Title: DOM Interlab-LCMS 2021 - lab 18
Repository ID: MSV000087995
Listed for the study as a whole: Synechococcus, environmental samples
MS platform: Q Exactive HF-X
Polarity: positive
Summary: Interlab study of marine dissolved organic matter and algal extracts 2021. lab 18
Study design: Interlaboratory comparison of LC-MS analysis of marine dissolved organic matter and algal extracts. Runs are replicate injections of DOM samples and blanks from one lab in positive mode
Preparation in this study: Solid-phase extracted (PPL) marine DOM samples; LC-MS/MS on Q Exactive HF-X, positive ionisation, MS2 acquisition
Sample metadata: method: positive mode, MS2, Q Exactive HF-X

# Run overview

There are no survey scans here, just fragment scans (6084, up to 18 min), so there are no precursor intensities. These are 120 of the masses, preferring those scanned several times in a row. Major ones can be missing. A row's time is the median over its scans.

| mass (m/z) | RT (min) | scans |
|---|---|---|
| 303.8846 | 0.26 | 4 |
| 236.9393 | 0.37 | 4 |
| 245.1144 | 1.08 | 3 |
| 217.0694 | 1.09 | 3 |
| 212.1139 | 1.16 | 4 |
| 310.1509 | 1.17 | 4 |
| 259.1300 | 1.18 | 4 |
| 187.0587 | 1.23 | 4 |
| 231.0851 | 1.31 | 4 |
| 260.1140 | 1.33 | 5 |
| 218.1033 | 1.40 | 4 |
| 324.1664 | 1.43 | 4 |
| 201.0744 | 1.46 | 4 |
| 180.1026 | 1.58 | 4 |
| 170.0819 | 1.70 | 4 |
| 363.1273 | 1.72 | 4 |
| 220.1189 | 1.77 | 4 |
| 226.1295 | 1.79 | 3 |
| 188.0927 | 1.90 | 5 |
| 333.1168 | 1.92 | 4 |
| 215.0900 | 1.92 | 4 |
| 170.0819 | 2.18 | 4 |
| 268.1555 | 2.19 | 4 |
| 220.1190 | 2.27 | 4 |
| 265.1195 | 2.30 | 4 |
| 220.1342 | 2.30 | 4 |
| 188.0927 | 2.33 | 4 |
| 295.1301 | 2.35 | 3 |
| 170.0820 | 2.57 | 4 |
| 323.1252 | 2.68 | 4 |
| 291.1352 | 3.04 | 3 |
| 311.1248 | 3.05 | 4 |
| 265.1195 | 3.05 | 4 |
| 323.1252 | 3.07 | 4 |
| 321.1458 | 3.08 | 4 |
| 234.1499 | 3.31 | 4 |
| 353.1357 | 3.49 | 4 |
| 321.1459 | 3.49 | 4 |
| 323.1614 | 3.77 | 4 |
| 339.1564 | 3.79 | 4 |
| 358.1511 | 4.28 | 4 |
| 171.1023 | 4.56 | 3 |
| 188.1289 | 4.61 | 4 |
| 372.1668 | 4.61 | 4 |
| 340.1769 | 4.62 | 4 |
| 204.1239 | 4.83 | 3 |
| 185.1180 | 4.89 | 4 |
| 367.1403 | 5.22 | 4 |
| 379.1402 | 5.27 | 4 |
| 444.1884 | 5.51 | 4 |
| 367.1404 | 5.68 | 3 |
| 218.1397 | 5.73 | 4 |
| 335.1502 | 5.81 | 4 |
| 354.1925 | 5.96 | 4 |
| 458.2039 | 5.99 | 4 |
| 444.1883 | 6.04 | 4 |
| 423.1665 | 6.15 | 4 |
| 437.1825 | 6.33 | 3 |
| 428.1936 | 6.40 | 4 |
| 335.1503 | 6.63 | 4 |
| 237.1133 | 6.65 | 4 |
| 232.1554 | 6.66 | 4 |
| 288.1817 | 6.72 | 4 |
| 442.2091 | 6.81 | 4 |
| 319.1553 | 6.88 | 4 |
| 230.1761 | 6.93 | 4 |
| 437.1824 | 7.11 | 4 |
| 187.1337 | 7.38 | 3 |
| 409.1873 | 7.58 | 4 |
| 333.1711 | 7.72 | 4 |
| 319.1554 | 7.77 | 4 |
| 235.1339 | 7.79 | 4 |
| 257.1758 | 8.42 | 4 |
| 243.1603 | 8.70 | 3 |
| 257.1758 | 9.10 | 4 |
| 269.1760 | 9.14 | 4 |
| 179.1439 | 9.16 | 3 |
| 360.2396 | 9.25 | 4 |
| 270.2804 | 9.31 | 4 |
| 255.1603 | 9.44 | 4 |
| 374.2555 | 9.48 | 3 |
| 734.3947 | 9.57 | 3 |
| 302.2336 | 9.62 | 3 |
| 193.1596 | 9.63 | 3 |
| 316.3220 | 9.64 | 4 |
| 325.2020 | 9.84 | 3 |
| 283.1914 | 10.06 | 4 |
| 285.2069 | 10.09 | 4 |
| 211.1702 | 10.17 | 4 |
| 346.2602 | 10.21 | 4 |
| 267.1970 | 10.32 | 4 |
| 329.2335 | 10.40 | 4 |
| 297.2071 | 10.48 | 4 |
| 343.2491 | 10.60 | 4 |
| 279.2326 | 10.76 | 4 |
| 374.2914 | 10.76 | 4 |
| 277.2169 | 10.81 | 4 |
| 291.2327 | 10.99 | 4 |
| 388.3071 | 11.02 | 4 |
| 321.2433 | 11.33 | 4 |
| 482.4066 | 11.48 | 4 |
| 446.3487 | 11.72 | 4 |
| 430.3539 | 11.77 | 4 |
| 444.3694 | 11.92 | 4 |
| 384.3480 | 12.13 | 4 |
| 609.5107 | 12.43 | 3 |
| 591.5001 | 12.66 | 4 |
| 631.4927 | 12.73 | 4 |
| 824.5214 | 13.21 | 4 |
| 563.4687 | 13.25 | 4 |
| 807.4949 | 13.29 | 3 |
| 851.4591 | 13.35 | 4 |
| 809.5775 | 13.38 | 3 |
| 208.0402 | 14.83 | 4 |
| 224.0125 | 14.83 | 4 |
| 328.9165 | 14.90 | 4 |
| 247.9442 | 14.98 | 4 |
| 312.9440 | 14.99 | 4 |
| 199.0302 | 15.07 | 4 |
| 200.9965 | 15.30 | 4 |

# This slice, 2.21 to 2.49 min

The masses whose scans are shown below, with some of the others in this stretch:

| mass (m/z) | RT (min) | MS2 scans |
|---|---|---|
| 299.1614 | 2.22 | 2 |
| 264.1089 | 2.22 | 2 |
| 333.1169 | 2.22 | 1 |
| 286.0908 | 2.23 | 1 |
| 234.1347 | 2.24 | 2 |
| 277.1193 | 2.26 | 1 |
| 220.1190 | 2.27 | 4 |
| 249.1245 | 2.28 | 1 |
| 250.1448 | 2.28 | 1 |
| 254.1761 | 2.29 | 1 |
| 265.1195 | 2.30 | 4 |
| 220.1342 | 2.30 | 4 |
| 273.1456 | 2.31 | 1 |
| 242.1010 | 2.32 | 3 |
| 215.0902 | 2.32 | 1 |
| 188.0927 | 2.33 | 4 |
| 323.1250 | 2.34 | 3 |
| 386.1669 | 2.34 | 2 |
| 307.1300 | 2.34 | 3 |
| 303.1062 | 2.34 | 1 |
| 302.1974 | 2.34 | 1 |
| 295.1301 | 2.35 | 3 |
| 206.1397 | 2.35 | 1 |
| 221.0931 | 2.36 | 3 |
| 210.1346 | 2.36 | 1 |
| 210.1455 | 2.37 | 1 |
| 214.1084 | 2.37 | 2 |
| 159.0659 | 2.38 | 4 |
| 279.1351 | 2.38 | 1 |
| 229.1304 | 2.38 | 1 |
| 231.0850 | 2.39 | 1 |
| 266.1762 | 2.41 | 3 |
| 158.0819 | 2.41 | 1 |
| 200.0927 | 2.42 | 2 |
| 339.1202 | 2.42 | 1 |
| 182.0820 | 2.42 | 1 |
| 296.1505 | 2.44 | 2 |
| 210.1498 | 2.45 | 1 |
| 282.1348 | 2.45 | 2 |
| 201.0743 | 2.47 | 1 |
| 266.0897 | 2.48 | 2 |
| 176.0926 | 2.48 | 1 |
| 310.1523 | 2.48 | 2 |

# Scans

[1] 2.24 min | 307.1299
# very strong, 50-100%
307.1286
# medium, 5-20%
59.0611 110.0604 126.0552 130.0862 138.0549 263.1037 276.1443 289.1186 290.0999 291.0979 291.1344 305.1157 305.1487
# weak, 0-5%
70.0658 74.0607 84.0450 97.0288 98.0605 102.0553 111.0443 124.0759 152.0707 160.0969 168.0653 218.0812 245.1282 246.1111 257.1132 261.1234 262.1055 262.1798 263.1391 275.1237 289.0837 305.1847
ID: Composition C15H19N2O5+; not identified further. Estimated probability 0.98.
Assigned peaks:
59.0611 C2H7N2+
70.0658 C4H8N+
74.0607 C3H8NO+
84.0450 C4H6NO+
97.0288 C5H5O2+
98.0605 C5H8NO+
102.0553 C4H8NO2+
110.0604 C6H8NO+
111.0443 C6H7O2+
124.0759 C7H10NO+
126.0552 C6H8NO2+
130.0862 C6H12NO2+
138.0549 C7H8NO2+
152.0707 C8H10NO2+
160.0969 C7H14NO3+
168.0653 C8H10NO3+
218.0812 C12H12NO3+ (loss of C3H7NO2)
245.1282 C14H17N2O2+ (loss of CH2O3)
257.1132 C11H17N2O5+ (loss of C4H2)
261.1234 C14H17N2O3+ (loss of CH2O2)
263.1037 C13H15N2O4+ (loss of C2H4O)
263.1391 C14H19N2O3+ (loss of CO2)
289.1186 C15H17N2O4+ (loss of H2O)
291.0979 C14H15N2O5+ (loss of CH4)
307.1286 C15H19N2O5+ (precursor)

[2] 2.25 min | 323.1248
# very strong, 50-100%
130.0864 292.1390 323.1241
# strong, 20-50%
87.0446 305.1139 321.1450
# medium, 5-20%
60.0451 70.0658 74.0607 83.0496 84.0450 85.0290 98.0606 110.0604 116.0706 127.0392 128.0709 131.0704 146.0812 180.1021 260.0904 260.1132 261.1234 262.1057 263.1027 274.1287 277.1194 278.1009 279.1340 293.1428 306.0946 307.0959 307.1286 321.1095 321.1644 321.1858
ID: Tentative composition C15H19N2O6+. This scan alone may not settle the call.

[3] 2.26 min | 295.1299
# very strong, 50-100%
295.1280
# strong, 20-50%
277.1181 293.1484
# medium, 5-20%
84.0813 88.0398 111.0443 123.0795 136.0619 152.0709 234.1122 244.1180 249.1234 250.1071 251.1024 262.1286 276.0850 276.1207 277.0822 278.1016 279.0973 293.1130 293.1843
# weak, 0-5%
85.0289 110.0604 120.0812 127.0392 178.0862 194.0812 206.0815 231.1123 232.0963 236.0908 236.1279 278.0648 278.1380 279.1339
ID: Tentative composition C14H19N2O5+. Estimated probability 0.59.
Assigned peaks:
84.0813 C5H10N+
85.0289 C4H5O2+
88.0398 C3H6NO2+
110.0604 C6H8NO+
111.0443 C6H7O2+
120.0812 C8H10N+
127.0392 C6H7O3+
152.0709 C8H10NO2+
178.0862 C10H12NO2+
194.0812 C10H12NO3+
206.0815 C11H12NO3+ (loss of C3H7NO2)
231.1123 C13H15N2O2+ (loss of CH2O2 + H2O)
234.1122 C13H16NO3+ (loss of CH3NO2)
236.1279 C13H18NO3+ (loss of CHNO2)
249.1234 C13H17N2O3+ (loss of CH2O2)
250.1071 C13H16NO4+ (loss of CH3NO)
251.1024 C12H15N2O4+ (loss of C2H4O)
277.1181 C14H17N2O4+ (loss of H2O)
279.0973 C13H15N2O5+ (loss of CH4)
295.1280 C14H19N2O5+ (precursor)
Ranked candidates for C14H18N2O5 [M+H]+:
NC(=O)CCC(C(=O)O)N1C(=O)C2C3CCC(C3)C2C1=O, p=13%
NC(=O)C(CCC(=O)O)N1C(=O)C2C3CCC(C3)C2C1=O, p=4%
something else, p=83%

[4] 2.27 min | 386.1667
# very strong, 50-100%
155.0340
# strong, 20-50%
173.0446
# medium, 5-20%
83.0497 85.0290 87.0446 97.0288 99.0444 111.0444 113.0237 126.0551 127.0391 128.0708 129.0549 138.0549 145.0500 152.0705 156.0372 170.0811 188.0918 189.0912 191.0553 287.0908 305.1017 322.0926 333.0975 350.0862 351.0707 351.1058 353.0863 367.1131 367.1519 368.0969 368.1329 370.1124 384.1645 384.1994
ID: Likely formula C14H24O11 ([M+NH4]+, ion C14H28NO11+). Estimated probability 0.95. Class: Organooxygen compounds.
Assigned peaks:
83.0497 C5H7O+
85.0290 C4H5O2+
87.0446 C4H7O2+
97.0288 C5H5O2+
99.0444 C5H7O2+
111.0444 C6H7O2+
113.0237 C5H5O3+
127.0391 C6H7O3+
129.0549 C6H9O3+
145.0500 C6H9O4+
152.0705 C8H10NO2+
155.0340 C7H7O4+
170.0811 C8H12NO3+
173.0446 C7H9O5+
188.0918 C8H14NO4+
189.0912 C12H13O2+
191.0553 C7H11O6+

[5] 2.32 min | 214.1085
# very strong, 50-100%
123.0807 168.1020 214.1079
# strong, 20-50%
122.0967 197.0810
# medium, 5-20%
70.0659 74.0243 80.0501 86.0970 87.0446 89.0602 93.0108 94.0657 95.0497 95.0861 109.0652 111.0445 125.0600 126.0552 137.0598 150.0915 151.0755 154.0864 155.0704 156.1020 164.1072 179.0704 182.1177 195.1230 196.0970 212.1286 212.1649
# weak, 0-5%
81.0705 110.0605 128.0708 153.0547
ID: Composition C10H16NO4+; not identified further. Estimated probability 1.00.
Assigned peaks:
70.0659 C4H8N+
74.0243 C2H4NO2+
80.0501 C5H6N+
81.0705 C6H9+
86.0970 C5H12N+
87.0446 C4H7O2+
89.0602 C4H9O2+
94.0657 C6H8N+
95.0497 C6H7O+
95.0861 C7H11+
109.0652 C7H9O+
110.0605 C6H8NO+
111.0445 C6H7O2+
122.0967 C8H12N+ (loss of C2H4O4)
123.0807 C8H11O+ (loss of C2H5NO3)
125.0600 C7H9O2+ (loss of C3H7NO2)
126.0552 C6H8NO2+ (loss of C4H8O2)
128.0708 C6H10NO2+ (loss of C4H6O2)
137.0598 C8H9O2+ (loss of C2H7NO2)
150.0915 C9H12NO+ (loss of CH2O2 + H2O)
151.0755 C9H11O2+ (loss of CH5NO2)
153.0547 C8H9O3+ (loss of C2H7NO)
154.0864 C8H12NO2+ (loss of C2H4O2)
155.0704 C8H11O3+ (loss of C2H5NO)
156.1020 C8H14NO2+ (loss of C2H2O2)
168.1020 C9H14NO2+ (loss of CH2O2)
179.0704 C10H11O3+ (loss of H2O + NH3)
196.0970 C10H14NO3+ (loss of H2O)
197.0810 C10H13O4+ (loss of NH3)
214.1079 C10H16NO4+ (precursor)

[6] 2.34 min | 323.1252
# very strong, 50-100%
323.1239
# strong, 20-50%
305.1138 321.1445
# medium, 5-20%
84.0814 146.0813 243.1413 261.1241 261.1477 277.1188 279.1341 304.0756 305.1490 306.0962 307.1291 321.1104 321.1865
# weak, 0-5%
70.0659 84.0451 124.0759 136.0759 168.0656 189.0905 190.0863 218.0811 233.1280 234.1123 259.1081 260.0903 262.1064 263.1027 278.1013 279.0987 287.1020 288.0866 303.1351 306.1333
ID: Tentative composition C15H19N2O6+. Estimated probability 0.64.
Assigned peaks:
70.0659 C4H8N+
84.0451 C4H6NO+
84.0814 C5H10N+
124.0759 C7H10NO+
136.0759 C8H10NO+
146.0813 C6H12NO3+
168.0656 C8H10NO3+
190.0863 C11H12NO2+
218.0811 C12H12NO3+
233.1280 C13H17N2O2+ (loss of C2H2O4)
234.1123 C13H16NO3+ (loss of C2H3NO3)
259.1081 C14H15N2O3+ (loss of CH2O2 + H2O)
261.1241 C14H17N2O3+ (loss of CH2O3)
263.1027 C13H15N2O4+ (loss of C2H4O2)
277.1188 C14H17N2O4+ (loss of CH2O2)
279.0987 C13H15N2O5+ (loss of C2H4O)
279.1341 C14H19N2O4+ (loss of CO2)
288.0866 C15H14NO5+ (loss of H2O + NH3)
305.1138 C15H17N2O5+ (loss of H2O)
323.1239 C15H19N2O6+ (precursor)

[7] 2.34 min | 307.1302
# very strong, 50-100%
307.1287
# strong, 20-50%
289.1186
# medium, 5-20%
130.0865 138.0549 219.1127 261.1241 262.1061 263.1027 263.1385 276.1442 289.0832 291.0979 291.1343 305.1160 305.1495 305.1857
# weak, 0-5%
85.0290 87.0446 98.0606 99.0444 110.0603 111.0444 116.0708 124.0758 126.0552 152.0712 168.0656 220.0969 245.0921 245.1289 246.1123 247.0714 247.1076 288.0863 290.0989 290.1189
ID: Composition C15H19N2O5+; not identified further. Estimated probability 0.98.
Assigned peaks:
85.0290 C4H5O2+
87.0446 C4H7O2+
98.0606 C5H8NO+
99.0444 C5H7O2+
110.0603 C6H8NO+
111.0444 C6H7O2+
116.0708 C5H10NO2+
124.0758 C7H10NO+
126.0552 C6H8NO2+
130.0865 C6H12NO2+
138.0549 C7H8NO2+
152.0712 C8H10NO2+
168.0656 C8H10NO3+
219.1127 C12H15N2O2+ (loss of C3H4O3)
220.0969 C12H14NO3+ (loss of C3H5NO2)
245.0921 C13H13N2O3+ (loss of C2H6O2)
245.1289 C14H17N2O2+ (loss of CH2O3)
246.1123 C14H16NO3+ (loss of CH3NO2)
247.0714 C12H11N2O4+ (loss of C3H8O)
247.1076 C13H15N2O3+ (loss of C2H4O2)
261.1241 C14H17N2O3+ (loss of CH2O2)
263.1027 C13H15N2O4+ (loss of C2H4O)
289.1186 C15H17N2O4+ (loss of H2O)
291.0979 C14H15N2O5+ (loss of CH4)
307.1287 C15H19N2O5+ (precursor)

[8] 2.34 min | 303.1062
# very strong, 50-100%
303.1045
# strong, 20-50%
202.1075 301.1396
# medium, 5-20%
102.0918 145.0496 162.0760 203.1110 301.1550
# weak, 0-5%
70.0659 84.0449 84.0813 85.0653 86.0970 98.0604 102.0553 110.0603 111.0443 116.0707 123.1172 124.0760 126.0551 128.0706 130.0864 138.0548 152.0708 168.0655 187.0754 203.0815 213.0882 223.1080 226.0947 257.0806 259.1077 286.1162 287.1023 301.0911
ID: By mass alone: 123.1172 C9H15+, 102.0918 C5H12NO+, 98.0604 C5H8NO+, 86.0970 C5H12N+, 85.0653 C5H9O+, 84.0813 C5H10N+, 70.0659 C4H8N+.

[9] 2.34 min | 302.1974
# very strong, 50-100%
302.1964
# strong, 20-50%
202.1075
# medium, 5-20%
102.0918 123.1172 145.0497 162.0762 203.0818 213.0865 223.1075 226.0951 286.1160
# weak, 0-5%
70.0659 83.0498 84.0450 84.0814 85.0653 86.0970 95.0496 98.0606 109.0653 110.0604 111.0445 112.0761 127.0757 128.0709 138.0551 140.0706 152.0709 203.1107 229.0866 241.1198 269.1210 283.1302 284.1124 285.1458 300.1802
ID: Tentative composition C15H28NO5+. Estimated probability 0.80.
Assigned peaks:
70.0659 C4H8N+
83.0498 C5H7O+
84.0450 C4H6NO+
84.0814 C5H10N+
85.0653 C5H9O+
86.0970 C5H12N+
95.0496 C6H7O+
98.0606 C5H8NO+
102.0918 C5H12NO+
109.0653 C7H9O+
110.0604 C6H8NO+
111.0445 C6H7O2+
112.0761 C6H10NO+
123.1172 C9H15+
127.0757 C7H11O2+
128.0709 C6H10NO2+
138.0551 C7H8NO2+
140.0706 C7H10NO2+
145.0497 C6H9O4+
152.0709 C8H10NO2+
162.0762 C6H12NO4+
202.1075 C9H16NO4+
302.1964 C15H28NO5+ (precursor)
Ranked candidates for C15H27NO5 [M+H]+:
CC1(C)CC(O)CC(C)(C)N1CCOC(=O)CCC(=O)O, p=18%
CC1(C)CC(O)CC(C)(C)N1CCOC(=O)CCOC=O, p=17%
something else, p=65%

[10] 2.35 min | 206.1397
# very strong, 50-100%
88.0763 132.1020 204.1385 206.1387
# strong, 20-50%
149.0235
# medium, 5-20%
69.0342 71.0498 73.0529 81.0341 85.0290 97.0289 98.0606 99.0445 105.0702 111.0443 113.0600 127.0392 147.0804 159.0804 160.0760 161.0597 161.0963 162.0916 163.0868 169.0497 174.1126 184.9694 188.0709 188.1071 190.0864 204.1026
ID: Tentative composition C9H20NO4+. Estimated probability 0.82.
Assigned peaks:
69.0342 C4H5O+
71.0498 C4H7O+
81.0341 C5H5O+
85.0290 C4H5O2+
88.0763 C4H10NO+
97.0289 C5H5O2+
98.0606 C5H8NO+
99.0445 C5H7O2+
105.0702 C8H9+
111.0443 C6H7O2+
113.0600 C6H9O2+
132.1020 C6H14NO2+ (loss of C3H6O2)
174.1126 C8H16NO3+ (loss of CH4O)
206.1387 C9H20NO4+ (precursor)

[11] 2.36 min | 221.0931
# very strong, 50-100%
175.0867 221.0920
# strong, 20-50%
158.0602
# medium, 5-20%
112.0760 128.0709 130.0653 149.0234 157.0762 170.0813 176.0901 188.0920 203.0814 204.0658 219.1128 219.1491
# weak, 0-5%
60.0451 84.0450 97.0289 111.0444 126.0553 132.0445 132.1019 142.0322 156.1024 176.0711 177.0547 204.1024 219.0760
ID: Composition C11H13N2O3+; not identified further. Estimated probability 1.00.
Assigned peaks:
111.0444 C6H7O2+
112.0760 C6H10NO+
126.0553 C6H8NO2+ (loss of C5H5NO)
128.0709 C6H10NO2+ (loss of C5H3NO)
130.0653 C9H8N+ (loss of C2H5NO3)
132.0445 C8H6NO+ (loss of C3H7NO2)
149.0234 C8H5O3+ (loss of C3H8N2)
157.0762 C10H9N2+ (loss of CH2O2 + H2O)
158.0602 C10H8NO+ (loss of CH5NO2)
175.0867 C10H11N2O+ (loss of CH2O2)
203.0814 C11H11N2O2+ (loss of H2O)
204.0658 C11H10NO3+ (loss of NH3)
221.0920 C11H13N2O3+ (precursor)

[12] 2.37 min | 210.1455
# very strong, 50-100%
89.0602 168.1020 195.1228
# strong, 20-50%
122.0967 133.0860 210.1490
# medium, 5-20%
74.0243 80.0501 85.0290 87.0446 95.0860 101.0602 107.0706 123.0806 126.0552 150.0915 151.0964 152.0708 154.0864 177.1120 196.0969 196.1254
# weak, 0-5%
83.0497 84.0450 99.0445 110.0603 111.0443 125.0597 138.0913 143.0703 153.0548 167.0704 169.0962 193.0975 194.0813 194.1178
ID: By mass alone: 107.0706 C4H11O3+, 101.0602 C5H9O2+, 89.0602 C4H9O2+, 87.0446 C4H7O2+, 74.0243 C2H4NO2+. Commonly read as 89.0602 (polyethylene glycol unit), though other structures fit.

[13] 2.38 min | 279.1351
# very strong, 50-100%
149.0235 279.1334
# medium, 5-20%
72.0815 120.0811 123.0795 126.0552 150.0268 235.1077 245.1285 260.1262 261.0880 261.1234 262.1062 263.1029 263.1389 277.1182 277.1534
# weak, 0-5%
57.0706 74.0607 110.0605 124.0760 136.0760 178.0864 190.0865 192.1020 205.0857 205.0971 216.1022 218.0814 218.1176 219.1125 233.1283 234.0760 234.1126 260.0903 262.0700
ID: Composition C14H19N2O4+; not identified further. Estimated probability 0.98.
Assigned peaks:
72.0815 C4H10N+
74.0607 C3H8NO+
110.0605 C6H8NO+
120.0811 C8H10N+
126.0552 C6H8NO2+
149.0235 C8H5O3+
190.0865 C11H12NO2+ (loss of C3H7NO2)
205.0971 C11H13N2O2+ (loss of C3H6O2)
216.1022 C13H14NO2+ (loss of CH5NO2)
218.0814 C12H12NO3+ (loss of C2H7NO)
218.1176 C13H16NO2+ (loss of CH3NO2)
219.1125 C12H15N2O2+ (loss of C2H4O2)
233.1283 C13H17N2O2+ (loss of CH2O2)
234.0760 C12H12NO4+ (loss of C2H7N)
234.1126 C13H16NO3+ (loss of CH3NO)
235.1077 C12H15N2O3+ (loss of C2H4O)
261.1234 C14H17N2O3+ (loss of H2O)
263.1029 C13H15N2O4+ (loss of CH4)
279.1334 C14H19N2O4+ (precursor)

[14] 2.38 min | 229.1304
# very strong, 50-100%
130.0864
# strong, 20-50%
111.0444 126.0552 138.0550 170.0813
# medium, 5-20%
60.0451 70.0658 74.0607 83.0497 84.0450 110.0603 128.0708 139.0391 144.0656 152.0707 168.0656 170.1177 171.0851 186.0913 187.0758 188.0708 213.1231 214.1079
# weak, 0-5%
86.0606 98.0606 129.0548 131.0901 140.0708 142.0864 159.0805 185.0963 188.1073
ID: Tentative composition C9H17N4O3+. The call may need more than this one scan. Estimated probability 0.60.
Assigned peaks:
60.0451 C2H6NO+
70.0658 C4H8N+
74.0607 C3H8NO+
83.0497 C5H7O+
84.0450 C4H6NO+
86.0606 C4H8NO+
98.0606 C5H8NO+
110.0603 C6H8NO+
111.0444 C6H7O2+
126.0552 C6H8NO2+
128.0708 C6H10NO2+
129.0548 C6H9O3+
130.0864 C6H12NO2+ (loss of C3H5N3O)
138.0550 C7H8NO2+ (loss of C2H9N3O)
139.0391 C7H7O3+ (loss of C2H10N4)
140.0708 C7H10NO2+ (loss of C2H7N3O)
142.0864 C7H12NO2+ (loss of C2H5N3O)
144.0656 C6H10NO3+ (loss of C3H7N3)
152.0707 C8H10NO2+ (loss of CH7N3O)
168.0656 C8H10NO3+ (loss of CH7N3)
170.0813 C8H12NO3+ (loss of CH5N3)

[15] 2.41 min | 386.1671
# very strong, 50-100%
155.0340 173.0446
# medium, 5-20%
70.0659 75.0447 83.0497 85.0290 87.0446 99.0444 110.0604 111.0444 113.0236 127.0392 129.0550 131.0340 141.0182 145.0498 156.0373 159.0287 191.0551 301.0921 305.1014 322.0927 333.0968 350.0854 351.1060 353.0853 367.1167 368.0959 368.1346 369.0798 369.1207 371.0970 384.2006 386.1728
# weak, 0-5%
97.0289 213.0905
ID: Likely formula C14H24O11 ([M+NH4]+, ion C14H28NO11+). Estimated probability 0.97. Class: Organooxygen compounds.
Assigned peaks:
75.0447 C3H7O2+
83.0497 C5H7O+
85.0290 C4H5O2+
87.0446 C4H7O2+
97.0289 C5H5O2+
99.0444 C5H7O2+
111.0444 C6H7O2+
113.0236 C5H5O3+
127.0392 C6H7O3+
129.0550 C6H9O3+
131.0340 C5H7O4+
141.0182 C6H5O4+
145.0498 C6H9O4+
155.0340 C7H7O4+
159.0287 C6H7O5+
173.0446 C7H9O5+
191.0551 C7H11O6+
301.0921 C13H17O8+

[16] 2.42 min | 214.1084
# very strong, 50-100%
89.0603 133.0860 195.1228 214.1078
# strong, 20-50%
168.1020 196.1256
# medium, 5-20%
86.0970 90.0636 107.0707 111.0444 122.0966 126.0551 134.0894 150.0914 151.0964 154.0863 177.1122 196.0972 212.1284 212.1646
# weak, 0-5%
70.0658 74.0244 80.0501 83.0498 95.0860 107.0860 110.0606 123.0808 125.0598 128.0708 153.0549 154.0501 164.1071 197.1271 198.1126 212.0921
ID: Likely formula C10H15NO4 ([M+H]+, ion C10H16NO4+). Estimated probability 0.96.
Assigned peaks:
83.0498 C5H7O+
86.0970 C5H12N+
89.0603 C4H9O2+
107.0707 C4H11O3+
107.0860 C8H11+
111.0444 C6H7O2+
122.0966 C8H12N+ (loss of C2H4O4)
123.0808 C8H11O+ (loss of C2H5NO3)
126.0551 C6H8NO2+ (loss of C4H8O2)
128.0708 C6H10NO2+ (loss of C4H6O2)
133.0860 C6H13O3+ (loss of C4H3NO)
150.0914 C9H12NO+ (loss of CH2O2 + H2O)
154.0863 C8H12NO2+ (loss of C2H4O2)
168.1020 C9H14NO2+ (loss of CH2O2)
196.0972 C10H14NO3+ (loss of H2O)
214.1078 C10H16NO4+ (precursor)

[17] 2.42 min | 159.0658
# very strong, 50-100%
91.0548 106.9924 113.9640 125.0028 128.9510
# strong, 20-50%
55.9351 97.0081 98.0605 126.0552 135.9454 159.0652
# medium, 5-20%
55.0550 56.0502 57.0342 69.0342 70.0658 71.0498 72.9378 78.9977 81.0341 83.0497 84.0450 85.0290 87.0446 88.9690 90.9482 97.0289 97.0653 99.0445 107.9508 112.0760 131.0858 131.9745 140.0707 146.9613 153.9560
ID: Tentative composition C7H11O4+. This ion alone may not settle the call. Much of the strong signal is not assigned to this ion.

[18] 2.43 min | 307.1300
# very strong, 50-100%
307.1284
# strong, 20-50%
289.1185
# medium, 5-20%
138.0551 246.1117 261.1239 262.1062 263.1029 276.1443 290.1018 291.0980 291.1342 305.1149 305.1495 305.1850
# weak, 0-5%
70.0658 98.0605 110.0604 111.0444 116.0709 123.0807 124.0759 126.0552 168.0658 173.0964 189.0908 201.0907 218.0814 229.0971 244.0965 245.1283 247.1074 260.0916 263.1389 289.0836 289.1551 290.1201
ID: Composition C15H19N2O5+; not identified further. Estimated probability 0.98.
Assigned peaks:
70.0658 C4H8N+
98.0605 C5H8NO+
110.0604 C6H8NO+
111.0444 C6H7O2+
116.0709 C5H10NO2+
123.0807 C8H11O+
124.0759 C7H10NO+
126.0552 C6H8NO2+
138.0551 C7H8NO2+
168.0658 C8H10NO3+
173.0964 C12H13O+
189.0908 C12H13O2+
201.0907 C13H13O2+
218.0814 C12H12NO3+ (loss of C3H7NO2)
229.0971 C13H13N2O2+ (loss of C2H6O3)
244.0965 C14H14NO3+ (loss of CH5NO2)
245.1283 C14H17N2O2+ (loss of CH2O3)
247.1074 C13H15N2O3+ (loss of C2H4O2)
260.0916 C14H14NO4+ (loss of CH5NO)
261.1239 C14H17N2O3+ (loss of CH2O2)
263.1029 C13H15N2O4+ (loss of C2H4O)
263.1389 C14H19N2O3+ (loss of CO2)
289.1185 C15H17N2O4+ (loss of H2O)
290.1018 C15H16NO5+ (loss of NH3)
291.0980 C14H15N2O5+ (loss of CH4)
307.1284 C15H19N2O5+ (precursor)

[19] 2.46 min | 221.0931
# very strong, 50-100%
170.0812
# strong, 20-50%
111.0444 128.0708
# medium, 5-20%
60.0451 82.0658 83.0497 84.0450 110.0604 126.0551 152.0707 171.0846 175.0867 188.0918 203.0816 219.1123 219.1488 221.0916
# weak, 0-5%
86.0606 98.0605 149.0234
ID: Composition C11H13N2O3+; not identified further. Estimated probability 0.99.
Assigned peaks:
60.0451 C2H6NO+
82.0658 C5H8N+
83.0497 C5H7O+
84.0450 C4H6NO+
86.0606 C4H8NO+
98.0605 C5H8NO+
110.0604 C6H8NO+
111.0444 C6H7O2+
126.0551 C6H8NO2+ (loss of C5H5NO)
128.0708 C6H10NO2+ (loss of C5H3NO)
152.0707 C8H10NO2+ (loss of C3H3NO)
175.0867 C10H11N2O+ (loss of CH2O2)
203.0816 C11H11N2O2+ (loss of H2O)
221.0916 C11H13N2O3+ (precursor)

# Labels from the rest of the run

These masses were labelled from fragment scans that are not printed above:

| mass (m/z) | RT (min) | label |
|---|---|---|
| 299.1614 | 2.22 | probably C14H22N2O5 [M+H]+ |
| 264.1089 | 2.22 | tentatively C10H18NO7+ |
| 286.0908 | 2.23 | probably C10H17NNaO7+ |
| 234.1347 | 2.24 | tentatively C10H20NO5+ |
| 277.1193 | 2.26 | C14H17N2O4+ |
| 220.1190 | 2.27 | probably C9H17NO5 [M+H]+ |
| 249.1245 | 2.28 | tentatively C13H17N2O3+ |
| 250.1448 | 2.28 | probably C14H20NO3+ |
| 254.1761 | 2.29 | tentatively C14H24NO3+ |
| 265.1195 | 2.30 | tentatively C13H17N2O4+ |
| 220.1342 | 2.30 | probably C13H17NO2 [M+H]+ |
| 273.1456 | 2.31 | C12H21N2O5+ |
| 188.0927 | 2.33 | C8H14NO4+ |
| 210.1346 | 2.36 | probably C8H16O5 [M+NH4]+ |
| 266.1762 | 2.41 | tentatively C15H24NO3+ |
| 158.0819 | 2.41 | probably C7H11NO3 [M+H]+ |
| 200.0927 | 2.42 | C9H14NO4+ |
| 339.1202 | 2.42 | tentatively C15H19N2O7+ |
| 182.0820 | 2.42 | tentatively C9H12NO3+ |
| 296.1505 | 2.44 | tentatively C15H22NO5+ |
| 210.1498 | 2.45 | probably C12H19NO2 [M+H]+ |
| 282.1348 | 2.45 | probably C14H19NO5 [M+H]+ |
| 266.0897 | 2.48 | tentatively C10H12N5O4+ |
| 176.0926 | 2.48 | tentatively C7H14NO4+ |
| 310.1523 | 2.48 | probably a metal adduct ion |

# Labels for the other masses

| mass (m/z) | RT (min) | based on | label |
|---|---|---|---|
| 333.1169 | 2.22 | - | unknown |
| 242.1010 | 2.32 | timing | probably [M+Na]+ of the molecule that gives 220.1190 (C9H17NO5) |
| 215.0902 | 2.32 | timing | probably [M+Na]+ of the molecule that gives 210.1346 (C8H16O5) |
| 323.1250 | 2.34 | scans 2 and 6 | tentatively C15H19N2O6+ |
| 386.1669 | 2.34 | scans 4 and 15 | probably C14H24O11 [M+NH4]+ |
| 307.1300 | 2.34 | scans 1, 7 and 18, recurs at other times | C15H19N2O5+ (perhaps background, or a peak's tail) |
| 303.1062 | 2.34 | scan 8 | unknown |
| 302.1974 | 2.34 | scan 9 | tentatively C15H28NO5+ |
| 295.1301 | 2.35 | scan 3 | tentatively C14H19N2O5+ |
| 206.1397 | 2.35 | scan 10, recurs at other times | tentatively C9H20NO4+ (perhaps background, or a peak's tail) |
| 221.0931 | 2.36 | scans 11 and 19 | C11H13N2O3+ |
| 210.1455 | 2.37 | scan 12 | unknown |
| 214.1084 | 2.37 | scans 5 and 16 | probably C10H15NO4 [M+H]+ |
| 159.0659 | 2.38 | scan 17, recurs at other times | tentatively C7H11O4+ (the spectrum may be mixed) (perhaps background, or a peak's tail) |
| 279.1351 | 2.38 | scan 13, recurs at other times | C14H19N2O4+ (perhaps background, or a peak's tail) |
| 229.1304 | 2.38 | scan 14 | tentatively C9H17N4O3+ |
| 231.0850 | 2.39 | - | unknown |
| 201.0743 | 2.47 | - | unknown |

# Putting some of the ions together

- At 2.27 min, 2 masses probably come from one molecule, C9H17NO5: 220.1190 [M+H]+ and 242.1010 [M+Na]+.
- At 2.36 min, 2 masses probably come from one molecule, C8H16O5: 210.1346 [M+NH4]+ and 215.0902 [M+Na]+.